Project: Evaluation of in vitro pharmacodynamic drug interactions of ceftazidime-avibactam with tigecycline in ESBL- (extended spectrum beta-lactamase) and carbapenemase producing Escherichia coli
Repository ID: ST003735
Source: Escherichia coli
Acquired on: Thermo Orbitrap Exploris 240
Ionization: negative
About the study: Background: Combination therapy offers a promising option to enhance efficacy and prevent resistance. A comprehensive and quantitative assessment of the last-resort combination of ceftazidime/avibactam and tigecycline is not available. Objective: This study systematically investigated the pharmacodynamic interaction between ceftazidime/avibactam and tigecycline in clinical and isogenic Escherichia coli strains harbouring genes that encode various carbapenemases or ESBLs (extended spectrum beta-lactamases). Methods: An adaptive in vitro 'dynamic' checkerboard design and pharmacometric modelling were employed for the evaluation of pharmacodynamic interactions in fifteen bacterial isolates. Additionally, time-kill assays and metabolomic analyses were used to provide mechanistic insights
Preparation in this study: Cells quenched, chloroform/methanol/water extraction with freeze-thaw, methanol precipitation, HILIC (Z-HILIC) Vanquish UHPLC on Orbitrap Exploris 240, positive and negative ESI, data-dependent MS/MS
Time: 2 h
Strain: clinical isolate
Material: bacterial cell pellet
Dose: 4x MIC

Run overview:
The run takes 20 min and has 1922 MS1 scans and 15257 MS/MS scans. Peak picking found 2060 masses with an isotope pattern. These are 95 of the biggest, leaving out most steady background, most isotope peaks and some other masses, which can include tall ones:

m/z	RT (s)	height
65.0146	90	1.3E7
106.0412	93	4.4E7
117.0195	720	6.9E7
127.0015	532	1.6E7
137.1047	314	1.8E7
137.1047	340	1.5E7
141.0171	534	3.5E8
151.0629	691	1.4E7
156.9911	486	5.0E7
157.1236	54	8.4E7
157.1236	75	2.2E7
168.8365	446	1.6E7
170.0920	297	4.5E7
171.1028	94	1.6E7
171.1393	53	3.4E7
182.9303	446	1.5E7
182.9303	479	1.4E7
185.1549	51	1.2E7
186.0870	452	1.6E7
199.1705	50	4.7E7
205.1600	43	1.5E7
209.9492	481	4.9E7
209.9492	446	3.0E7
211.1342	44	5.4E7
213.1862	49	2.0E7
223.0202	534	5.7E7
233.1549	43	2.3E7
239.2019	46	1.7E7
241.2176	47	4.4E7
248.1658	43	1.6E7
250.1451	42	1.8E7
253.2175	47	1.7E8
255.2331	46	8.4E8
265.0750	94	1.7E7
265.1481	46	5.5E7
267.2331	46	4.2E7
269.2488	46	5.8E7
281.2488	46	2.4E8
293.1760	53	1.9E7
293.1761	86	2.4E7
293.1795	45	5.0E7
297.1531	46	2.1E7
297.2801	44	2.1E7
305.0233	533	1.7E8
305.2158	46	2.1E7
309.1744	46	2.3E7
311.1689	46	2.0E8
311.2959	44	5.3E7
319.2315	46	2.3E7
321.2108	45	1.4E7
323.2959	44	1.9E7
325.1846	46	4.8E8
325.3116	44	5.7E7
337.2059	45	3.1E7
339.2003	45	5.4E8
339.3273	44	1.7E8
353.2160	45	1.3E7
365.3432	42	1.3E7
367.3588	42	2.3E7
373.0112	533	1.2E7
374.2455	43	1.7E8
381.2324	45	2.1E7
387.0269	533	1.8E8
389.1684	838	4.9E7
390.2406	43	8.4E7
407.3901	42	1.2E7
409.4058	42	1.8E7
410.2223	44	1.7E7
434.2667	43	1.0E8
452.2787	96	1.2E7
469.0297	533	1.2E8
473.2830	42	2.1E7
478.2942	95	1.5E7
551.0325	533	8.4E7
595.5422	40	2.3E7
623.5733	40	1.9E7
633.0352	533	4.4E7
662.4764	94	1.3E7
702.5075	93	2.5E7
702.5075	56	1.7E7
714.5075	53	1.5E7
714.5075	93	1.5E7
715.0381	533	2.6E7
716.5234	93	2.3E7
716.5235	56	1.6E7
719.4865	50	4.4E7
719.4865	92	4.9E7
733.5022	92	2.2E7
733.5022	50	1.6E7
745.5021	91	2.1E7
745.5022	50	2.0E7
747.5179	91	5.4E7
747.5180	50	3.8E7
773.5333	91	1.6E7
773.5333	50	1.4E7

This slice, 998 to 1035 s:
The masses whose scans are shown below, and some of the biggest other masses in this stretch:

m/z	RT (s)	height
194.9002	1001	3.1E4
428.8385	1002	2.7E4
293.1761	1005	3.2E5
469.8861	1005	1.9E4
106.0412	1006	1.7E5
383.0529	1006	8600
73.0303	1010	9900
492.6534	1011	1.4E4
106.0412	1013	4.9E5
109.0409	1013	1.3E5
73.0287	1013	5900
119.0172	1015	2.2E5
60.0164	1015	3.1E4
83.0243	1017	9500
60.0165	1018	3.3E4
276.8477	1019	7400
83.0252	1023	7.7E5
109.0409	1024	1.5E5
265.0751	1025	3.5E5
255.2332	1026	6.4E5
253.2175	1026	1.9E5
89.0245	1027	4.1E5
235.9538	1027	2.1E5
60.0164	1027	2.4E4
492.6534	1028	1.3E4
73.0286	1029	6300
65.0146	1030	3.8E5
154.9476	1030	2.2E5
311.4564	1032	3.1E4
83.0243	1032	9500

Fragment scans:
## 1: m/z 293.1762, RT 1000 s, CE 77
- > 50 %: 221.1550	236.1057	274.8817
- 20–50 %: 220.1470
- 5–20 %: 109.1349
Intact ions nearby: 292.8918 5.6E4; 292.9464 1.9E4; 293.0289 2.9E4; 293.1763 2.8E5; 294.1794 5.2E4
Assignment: Ion formula C17H25O4-; adduct and structure open.

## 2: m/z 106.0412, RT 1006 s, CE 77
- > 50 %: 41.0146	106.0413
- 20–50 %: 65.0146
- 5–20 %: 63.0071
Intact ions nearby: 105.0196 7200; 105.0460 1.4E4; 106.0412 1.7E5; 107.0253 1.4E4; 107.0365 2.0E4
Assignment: Ion formula C5H4N3-; adduct and structure open.

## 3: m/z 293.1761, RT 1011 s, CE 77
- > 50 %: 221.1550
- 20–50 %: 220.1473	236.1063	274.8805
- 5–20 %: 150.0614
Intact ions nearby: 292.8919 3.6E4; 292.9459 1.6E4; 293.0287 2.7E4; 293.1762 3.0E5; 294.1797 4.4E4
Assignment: Ion formula C17H25O4-; adduct and structure open.
Ranked candidates for C17H26O4 [M-H]-:
  Embelin, CCCCCCCC=CCCc1c(O)c(O)cc(O)c1O, p=0.40
  none of these, p=0.60

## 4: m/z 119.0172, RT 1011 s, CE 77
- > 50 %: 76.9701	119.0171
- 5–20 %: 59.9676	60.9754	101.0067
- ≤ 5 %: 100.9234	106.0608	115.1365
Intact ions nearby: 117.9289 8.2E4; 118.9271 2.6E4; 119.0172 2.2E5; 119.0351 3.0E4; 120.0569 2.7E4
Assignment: Best ion formula, uncertain: C4H7O2S-. Likely class: Sulfonyls.

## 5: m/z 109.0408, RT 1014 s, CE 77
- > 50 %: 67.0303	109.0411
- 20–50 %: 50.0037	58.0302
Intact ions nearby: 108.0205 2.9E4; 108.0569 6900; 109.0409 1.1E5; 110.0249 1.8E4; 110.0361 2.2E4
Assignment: Fragments: 67.0303 C3H3N2-, 50.0037 C3N-. Ion formula C5H5N2O-; adduct and structure open.

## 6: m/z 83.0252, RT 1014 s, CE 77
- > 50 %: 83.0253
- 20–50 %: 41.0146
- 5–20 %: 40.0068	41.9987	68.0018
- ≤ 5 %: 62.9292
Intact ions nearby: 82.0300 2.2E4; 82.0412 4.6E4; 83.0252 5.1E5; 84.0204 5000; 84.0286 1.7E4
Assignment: Likely formula C3H4N2O ([M-H]-, ion C3H3N2O-).
Ranked candidates for C3H4N2O [M-H]-:
  N-cyanoacetamide, CC(=O)NC#N, p=0.43
  none of these, p=0.57

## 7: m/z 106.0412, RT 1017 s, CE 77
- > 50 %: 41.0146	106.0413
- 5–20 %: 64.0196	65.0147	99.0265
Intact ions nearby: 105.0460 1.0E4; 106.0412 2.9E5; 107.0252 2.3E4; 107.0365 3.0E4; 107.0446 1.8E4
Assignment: Ion formula C5H4N3-; adduct and structure open.

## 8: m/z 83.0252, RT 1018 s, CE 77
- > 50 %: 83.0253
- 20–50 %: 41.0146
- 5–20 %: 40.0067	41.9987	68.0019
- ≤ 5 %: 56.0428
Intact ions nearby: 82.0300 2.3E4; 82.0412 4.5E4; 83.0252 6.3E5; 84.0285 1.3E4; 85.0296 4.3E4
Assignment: Likely formula C3H4N2O ([M-H]-, ion C3H3N2O-).
Ranked candidates for C3H4N2O [M-H]-:
  N-cyanoacetamide, CC(=O)NC#N, p=0.43
  none of these, p=0.57

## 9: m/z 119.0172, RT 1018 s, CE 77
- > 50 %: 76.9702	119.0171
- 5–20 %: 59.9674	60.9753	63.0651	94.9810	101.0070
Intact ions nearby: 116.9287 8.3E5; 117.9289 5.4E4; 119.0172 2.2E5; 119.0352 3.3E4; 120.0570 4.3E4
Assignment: Best ion formula, uncertain: C4H7O2S-. Likely class: Sulfonyls.

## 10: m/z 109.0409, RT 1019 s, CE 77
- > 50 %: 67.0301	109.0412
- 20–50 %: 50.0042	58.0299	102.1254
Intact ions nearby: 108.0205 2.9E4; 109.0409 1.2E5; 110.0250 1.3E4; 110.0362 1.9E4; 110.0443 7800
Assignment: Peaks explained: 67.0301 C3H3N2-, 50.0042 C3N-. Ion formula C5H5N2O-; adduct and structure open.

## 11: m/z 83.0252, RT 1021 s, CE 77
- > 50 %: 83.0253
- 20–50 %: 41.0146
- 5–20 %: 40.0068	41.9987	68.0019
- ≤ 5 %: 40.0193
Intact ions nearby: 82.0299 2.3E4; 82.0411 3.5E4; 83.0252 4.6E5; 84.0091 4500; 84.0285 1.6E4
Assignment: Assigned ions: 41.9987 CNO-, 40.0193 C2H2N-. Likely formula C3H4N2O ([M-H]-, ion C3H3N2O-).
Ranked candidates for C3H4N2O [M-H]-:
  N-cyanoacetamide, CC(=O)NC#N, p=0.43
  none of these, p=0.57

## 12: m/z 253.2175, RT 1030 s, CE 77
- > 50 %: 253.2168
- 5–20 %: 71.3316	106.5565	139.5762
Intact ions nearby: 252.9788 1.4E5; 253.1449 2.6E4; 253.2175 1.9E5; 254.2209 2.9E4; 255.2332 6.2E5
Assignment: Ion formula C16H29O2-; adduct and structure open. This scan alone may not settle the call.

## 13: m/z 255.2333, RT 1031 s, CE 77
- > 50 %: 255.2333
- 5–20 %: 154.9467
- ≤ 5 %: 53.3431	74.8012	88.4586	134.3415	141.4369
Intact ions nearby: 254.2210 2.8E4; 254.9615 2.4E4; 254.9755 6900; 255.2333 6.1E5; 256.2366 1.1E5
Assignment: Ion formula C16H31O2-; adduct and structure open. This scan alone may not settle the call.

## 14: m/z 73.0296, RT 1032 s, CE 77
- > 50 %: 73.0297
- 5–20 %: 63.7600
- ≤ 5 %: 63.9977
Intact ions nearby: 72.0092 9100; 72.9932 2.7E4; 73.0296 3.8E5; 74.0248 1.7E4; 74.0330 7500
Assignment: Ion formula C3H5O2-; adduct and structure open. This scan alone may not settle the call.

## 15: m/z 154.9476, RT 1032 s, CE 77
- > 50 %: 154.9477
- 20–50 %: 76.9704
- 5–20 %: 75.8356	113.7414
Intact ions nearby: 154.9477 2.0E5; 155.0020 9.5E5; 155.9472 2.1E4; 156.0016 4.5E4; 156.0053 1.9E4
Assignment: Ion formula C2H3O4S2-; adduct and structure open. This scan alone may not settle the call. The spectrum may be mixed.

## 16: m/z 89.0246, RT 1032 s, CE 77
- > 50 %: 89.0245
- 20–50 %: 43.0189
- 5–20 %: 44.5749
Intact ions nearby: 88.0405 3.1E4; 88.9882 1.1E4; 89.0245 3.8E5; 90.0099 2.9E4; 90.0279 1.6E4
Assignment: Ion formula C3H5O3-; adduct and structure open. This scan alone may not settle the call.

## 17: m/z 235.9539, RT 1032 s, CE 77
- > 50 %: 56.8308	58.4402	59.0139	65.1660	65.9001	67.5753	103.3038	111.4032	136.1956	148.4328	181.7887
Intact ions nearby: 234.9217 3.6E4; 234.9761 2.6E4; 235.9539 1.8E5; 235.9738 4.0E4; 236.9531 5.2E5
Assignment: Reads as inorganic or metal-containing ion. This scan alone may not settle the call.

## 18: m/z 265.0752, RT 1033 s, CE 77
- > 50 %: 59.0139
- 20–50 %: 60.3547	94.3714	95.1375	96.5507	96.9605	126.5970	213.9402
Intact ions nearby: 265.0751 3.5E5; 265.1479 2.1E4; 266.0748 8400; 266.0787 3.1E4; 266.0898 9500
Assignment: Fragment formulas: 96.9605 HO4S-, 59.0139 C2H3O2-. Best ion formula, uncertain: C10H17O6S-. Some main peaks are unassigned, so the spectrum may be mixed.

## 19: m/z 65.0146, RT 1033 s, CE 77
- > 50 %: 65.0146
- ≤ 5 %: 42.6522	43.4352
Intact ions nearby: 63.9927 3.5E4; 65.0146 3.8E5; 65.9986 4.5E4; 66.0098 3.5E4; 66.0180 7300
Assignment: Ion formula C3HN2-; adduct and structure open. This scan alone may not settle the call.

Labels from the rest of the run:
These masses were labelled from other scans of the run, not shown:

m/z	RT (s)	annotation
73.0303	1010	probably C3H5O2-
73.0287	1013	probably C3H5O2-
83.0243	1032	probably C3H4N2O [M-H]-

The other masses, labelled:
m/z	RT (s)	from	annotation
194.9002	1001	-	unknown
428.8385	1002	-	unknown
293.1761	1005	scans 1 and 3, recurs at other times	C17H25O4- (perhaps background, or a peak's tail)
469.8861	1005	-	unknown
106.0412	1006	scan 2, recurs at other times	C5H4N3- (perhaps background, or a peak's tail)
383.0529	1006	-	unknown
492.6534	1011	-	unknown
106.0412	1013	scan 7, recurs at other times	C5H4N3- (perhaps background, or a peak's tail)
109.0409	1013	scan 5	C5H5N2O-
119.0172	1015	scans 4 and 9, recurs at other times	tentatively C4H7O2S- (perhaps background, or a peak's tail)
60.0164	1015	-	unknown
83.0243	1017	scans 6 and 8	probably C3H4N2O [M-H]-
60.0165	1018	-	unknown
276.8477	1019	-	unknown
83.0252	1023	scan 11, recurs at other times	probably C3H4N2O [M-H]- (perhaps background, or a peak's tail)
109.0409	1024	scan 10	C5H5N2O-
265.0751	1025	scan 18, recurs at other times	tentatively C10H17O6S- (the spectrum may be mixed) (perhaps background, or a peak's tail)
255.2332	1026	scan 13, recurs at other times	probably C16H31O2- (perhaps background, or a peak's tail)
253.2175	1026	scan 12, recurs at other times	probably C16H29O2- (perhaps background, or a peak's tail)
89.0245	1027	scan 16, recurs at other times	probably C3H5O3- (perhaps background, or a peak's tail)
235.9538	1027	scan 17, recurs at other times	probably an inorganic or metal-containing ion (perhaps background, or a peak's tail)
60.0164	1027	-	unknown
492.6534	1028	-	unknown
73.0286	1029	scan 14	probably C3H5O2-
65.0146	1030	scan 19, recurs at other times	probably C3HN2- (perhaps background, or a peak's tail)
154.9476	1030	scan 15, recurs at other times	probably C2H3O4S2- (the spectrum may be mixed) (perhaps background, or a peak's tail)
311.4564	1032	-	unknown